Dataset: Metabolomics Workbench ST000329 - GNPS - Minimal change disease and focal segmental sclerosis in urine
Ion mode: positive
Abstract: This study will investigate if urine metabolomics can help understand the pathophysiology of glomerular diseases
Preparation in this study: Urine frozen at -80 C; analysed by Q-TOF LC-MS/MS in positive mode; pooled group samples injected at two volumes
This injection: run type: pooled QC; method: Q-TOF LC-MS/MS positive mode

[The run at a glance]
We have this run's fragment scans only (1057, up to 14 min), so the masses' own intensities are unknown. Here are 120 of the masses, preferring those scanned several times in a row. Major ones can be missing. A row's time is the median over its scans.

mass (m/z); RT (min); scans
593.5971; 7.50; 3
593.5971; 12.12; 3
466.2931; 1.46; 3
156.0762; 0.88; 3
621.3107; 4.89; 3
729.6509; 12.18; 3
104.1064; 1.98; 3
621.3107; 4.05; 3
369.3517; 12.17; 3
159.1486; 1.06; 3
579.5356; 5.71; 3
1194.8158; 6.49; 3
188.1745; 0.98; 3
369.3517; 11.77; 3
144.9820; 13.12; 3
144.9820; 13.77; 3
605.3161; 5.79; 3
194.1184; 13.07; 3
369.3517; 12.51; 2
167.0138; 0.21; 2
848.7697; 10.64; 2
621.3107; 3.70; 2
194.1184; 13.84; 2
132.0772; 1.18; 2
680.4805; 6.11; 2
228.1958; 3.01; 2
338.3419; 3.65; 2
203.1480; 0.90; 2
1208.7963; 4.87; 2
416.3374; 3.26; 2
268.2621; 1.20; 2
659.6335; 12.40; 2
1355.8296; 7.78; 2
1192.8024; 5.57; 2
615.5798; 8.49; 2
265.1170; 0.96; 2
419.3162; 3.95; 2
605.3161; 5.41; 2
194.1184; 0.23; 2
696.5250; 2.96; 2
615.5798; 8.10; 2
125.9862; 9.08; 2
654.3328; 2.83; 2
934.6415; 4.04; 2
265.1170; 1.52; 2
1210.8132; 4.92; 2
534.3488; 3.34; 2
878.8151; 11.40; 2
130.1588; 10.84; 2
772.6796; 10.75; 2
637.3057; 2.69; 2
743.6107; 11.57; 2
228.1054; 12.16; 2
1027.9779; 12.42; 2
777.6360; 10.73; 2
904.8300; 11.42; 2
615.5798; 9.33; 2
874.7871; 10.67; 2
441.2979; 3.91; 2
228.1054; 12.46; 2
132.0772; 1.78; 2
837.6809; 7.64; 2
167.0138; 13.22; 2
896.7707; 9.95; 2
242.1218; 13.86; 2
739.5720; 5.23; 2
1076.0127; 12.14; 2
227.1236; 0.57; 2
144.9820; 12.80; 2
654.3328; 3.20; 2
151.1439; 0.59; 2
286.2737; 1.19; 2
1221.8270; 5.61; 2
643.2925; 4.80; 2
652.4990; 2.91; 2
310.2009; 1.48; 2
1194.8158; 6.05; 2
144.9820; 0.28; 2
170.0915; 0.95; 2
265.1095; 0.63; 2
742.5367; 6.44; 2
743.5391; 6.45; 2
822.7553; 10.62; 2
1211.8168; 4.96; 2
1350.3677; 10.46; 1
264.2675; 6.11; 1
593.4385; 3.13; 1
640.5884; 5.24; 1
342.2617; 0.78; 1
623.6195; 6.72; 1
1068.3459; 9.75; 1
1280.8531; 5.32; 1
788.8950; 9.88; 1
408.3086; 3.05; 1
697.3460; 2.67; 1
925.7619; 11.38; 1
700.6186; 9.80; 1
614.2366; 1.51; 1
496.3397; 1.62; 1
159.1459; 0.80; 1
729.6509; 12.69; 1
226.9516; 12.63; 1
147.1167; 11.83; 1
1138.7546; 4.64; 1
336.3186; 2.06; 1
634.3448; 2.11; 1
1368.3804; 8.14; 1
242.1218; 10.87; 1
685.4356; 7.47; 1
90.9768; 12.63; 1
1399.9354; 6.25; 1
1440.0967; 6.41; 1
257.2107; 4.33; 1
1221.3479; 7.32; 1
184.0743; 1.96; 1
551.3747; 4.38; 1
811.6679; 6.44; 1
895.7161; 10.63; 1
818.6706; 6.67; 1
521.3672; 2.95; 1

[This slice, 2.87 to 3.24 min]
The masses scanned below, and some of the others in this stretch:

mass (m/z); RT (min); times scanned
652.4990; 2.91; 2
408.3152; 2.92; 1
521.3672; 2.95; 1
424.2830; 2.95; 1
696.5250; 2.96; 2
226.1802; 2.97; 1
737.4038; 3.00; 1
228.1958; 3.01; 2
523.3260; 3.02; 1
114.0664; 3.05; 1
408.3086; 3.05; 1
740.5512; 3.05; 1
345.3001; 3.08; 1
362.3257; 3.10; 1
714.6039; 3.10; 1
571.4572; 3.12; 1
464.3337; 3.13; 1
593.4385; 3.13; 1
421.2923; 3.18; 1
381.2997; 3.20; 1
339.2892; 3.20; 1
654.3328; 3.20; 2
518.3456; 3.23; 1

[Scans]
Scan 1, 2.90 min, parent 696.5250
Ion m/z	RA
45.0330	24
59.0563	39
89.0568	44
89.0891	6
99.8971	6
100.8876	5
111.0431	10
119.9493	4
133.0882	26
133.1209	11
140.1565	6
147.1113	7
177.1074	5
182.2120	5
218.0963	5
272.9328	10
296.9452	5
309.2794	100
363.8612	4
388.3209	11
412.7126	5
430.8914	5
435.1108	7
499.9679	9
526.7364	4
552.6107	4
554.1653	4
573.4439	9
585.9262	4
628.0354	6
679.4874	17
Small ions: 147.1113 C6H15N2O2+, 133.1209 C7H17O2+, 45.0330 C2H5O+.

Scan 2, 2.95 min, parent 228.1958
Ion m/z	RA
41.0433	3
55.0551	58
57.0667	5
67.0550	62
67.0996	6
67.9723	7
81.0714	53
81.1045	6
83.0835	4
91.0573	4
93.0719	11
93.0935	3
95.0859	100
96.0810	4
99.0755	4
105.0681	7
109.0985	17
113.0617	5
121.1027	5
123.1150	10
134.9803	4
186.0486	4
Composition C13H26NO2+; not identified further. A better scan would help confirm this.
Annotated peaks: 55.0551: C4H7+ | 67.0550: C5H7+ | 95.0859: C7H11+

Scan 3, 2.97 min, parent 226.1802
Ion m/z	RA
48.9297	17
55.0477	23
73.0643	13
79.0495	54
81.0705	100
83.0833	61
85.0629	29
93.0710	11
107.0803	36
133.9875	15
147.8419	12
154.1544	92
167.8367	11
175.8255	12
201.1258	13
Tentative composition C13H24NO2+. Much of the strong signal is not assigned to this ion.

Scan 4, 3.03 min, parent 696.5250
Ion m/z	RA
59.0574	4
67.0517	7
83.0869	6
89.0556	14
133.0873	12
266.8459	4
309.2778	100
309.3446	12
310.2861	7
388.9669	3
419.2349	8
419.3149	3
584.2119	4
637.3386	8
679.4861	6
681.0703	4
Tentative composition C36H74NO11+.
Structure candidates for C36H70O11 [M+NH4]+, most likely first: 0.14 CCCCCCCCC=CCCCCCCCC(=O)OCCOCCOCCOCCOCCOCCOCCOCCOCCO | 0.86 something else
Annotated peaks: 309.2778: C20H37O2+

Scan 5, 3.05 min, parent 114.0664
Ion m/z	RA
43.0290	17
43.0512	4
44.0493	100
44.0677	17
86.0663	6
Tentatively Creatinine, CN1CC(=O)NC1=N (C4H7N3O, [M+H]+). A better scan would help confirm this.
Structure candidates for C4H7N3O [M+H]+, most likely first: 0.54 Creatinine, CN1CC(=O)NC1=N | 0.08 Cc1[nH]c(N)nc1O (in silico) | 0.38 something else
Annotated peaks: 44.0493: C2H6N+ (loss of C2H2N2O)

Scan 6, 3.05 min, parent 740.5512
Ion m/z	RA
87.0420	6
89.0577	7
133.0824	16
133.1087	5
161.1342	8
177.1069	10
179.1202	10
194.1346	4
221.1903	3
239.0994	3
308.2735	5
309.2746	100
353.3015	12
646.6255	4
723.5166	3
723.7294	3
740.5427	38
Tentative composition C38H78NO12+. A better scan would help confirm this. Much of the strong signal is not assigned to this ion.

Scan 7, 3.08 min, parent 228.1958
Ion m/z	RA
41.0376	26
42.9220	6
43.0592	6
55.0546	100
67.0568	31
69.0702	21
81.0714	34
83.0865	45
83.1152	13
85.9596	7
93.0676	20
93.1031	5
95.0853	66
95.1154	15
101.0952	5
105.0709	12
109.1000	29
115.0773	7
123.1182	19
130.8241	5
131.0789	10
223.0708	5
Composition C13H26NO2+; not identified further. A better scan would help confirm this.
Annotated peaks: 41.0376: C3H5+ | 55.0546: C4H7+ | 69.0702: C5H9+ | 83.0865: C6H11+ | 95.0853: C7H11+ | 101.0952: C6H13O+ | 109.1000: C8H13+

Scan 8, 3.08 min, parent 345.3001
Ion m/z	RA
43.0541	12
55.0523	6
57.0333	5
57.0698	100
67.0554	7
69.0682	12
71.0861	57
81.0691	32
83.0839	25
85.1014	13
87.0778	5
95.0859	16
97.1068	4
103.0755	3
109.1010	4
Tentatively the lipid MG 17:0 (C20H40O4, [M+H]+).
Annotated peaks: 43.0541: C3H7+ | 57.0333: C3H5O+ | 57.0698: C4H9+ | 71.0861: C5H11+ | 81.0691: C6H9+ | 83.0839: C6H11+ | 85.1014: C6H13+ | 95.0859: C7H11+ | 109.1010: C8H13+

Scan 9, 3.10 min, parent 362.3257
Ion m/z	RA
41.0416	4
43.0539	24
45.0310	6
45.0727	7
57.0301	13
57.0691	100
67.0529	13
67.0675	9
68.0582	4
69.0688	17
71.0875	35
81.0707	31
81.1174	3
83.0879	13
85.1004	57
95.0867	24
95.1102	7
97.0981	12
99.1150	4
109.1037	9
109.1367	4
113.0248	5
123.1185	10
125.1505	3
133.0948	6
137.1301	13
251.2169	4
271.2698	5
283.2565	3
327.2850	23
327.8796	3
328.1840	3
Appears at about the same time as scan 8, and together they fit one molecule, C20H40O4, as [M+H]+ there and [M+NH4]+ here. So this ion is probably C20H44NO4+.
Annotated peaks: 43.0539: C3H7+ | 57.0691: C4H9+ | 67.0529: C5H7+ | 69.0688: C5H9+ | 81.0707: C6H9+ | 85.1004: C6H13+

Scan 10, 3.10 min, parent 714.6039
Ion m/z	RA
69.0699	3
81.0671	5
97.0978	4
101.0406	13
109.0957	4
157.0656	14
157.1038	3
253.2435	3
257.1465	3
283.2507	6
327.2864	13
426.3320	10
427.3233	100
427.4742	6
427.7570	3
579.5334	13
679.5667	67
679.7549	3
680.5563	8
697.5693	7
The fragments point to diacylglycerol: DG 17:0_25:6, C45H76O5, [M+NH4]+. Double-bond positions are not determined.
Annotated peaks: 327.2864: C20H39O3+ | 579.5334: C37H71O4+ | 679.5667: C45H75O4+ (loss of H2O + NH3) | 680.5563: C44H74NO4+ | 697.5693: C45H77O5+ (loss of NH3)

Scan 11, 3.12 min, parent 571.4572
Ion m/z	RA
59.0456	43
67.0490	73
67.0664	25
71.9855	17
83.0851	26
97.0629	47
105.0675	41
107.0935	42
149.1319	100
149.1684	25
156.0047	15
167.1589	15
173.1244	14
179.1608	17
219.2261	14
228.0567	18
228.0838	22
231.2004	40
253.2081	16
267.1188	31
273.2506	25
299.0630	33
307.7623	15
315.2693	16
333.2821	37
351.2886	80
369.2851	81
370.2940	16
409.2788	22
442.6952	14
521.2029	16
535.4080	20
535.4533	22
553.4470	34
Neutral losses: H2O to 553.4470. Small ions: 149.1319 C11H17+, 83.0851 C6H11+.

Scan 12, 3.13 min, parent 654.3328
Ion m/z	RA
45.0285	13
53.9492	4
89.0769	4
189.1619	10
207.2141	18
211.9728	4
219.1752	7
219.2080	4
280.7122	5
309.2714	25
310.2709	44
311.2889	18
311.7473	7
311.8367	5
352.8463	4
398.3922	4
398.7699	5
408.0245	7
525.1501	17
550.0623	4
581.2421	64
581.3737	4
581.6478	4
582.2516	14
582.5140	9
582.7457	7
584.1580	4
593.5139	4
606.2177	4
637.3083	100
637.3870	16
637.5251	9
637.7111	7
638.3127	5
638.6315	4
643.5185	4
Tentative composition C33H54NO8P2+. This spectrum alone may not be enough to confirm it.

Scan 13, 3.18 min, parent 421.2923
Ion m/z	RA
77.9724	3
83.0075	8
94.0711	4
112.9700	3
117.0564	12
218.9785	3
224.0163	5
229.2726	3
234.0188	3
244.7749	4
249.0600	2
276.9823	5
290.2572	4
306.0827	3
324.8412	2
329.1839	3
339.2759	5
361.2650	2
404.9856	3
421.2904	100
Composition C23H42NaO5+; not identified further. This ion alone may not settle the call.

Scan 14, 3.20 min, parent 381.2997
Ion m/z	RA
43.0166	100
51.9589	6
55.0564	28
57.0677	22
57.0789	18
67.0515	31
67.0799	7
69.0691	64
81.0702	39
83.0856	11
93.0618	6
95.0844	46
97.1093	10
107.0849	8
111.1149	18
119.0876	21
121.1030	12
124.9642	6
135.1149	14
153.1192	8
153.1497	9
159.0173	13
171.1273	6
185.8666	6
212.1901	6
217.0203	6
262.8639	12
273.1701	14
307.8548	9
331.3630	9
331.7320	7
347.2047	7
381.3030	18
Tentative composition C23H41O4+.
Annotated peaks: 43.0166: C2H3O+ | 69.0691: C5H9+ | 81.0702: C6H9+ | 83.0856: C6H11+ | 95.0844: C7H11+ | 107.0849: C8H11+ | 135.1149: C10H15+

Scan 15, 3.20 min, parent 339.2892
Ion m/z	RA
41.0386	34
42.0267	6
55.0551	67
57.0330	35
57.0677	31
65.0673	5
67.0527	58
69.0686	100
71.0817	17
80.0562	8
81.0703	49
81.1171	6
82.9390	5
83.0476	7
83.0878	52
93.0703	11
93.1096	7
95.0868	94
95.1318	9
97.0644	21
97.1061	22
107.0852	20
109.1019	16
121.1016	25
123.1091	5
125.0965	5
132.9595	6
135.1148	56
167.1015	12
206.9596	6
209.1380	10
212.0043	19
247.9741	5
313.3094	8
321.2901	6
Composition C21H39O3+; not identified further. Likely class: Glycerolipids. May be an in-source fragment.
Annotated peaks: 41.0386: C3H5+ | 55.0551: C4H7+ | 57.0330: C3H5O+ | 67.0527: C5H7+ | 69.0686: C5H9+ | 81.0703: C6H9+ | 83.0476: C5H7O+ | 93.0703: C7H9+ | 97.0644: C6H9O+ | 107.0852: C8H11+ | 109.1019: C8H13+ | 121.1016: C9H13+ | 125.0965: C8H13O+

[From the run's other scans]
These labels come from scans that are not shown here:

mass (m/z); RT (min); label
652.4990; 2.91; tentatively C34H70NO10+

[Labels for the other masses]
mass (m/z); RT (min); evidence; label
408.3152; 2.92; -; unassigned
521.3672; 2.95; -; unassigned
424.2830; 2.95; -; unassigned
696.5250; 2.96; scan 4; tentatively C36H74NO11+
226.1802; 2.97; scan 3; tentatively C13H24NO2+ (the spectrum may be mixed)
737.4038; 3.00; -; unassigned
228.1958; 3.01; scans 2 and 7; probably C13H26NO2+
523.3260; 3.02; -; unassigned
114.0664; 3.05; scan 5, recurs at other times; tentatively Creatinine, C4H7N3O [M+H]+ (perhaps background, or a peak's tail)
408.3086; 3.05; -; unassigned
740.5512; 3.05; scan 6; tentatively C38H78NO12+ (the spectrum may be mixed)
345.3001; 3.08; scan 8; tentatively MG 17:0, C20H40O4 [M+H]+
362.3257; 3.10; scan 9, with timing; probably [M+NH4]+ of the molecule that gives 345.3001 (tentatively MG 17:0)
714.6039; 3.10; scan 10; DG 17:0_25:6, C45H76O5 [M+NH4]+
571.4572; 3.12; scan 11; unassigned
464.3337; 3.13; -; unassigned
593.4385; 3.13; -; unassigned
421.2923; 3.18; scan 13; probably C23H42NaO5+
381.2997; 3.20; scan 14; tentatively C23H41O4+
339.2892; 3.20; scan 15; C21H39O3+
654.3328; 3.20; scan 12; tentatively C33H54NO8P2+
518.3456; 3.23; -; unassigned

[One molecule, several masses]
- At 3.08 min, 2 masses probably come from one molecule, tentatively MG 17:0 (C20H40O4): 345.3001 [M+H]+ and 362.3257 [M+NH4]+.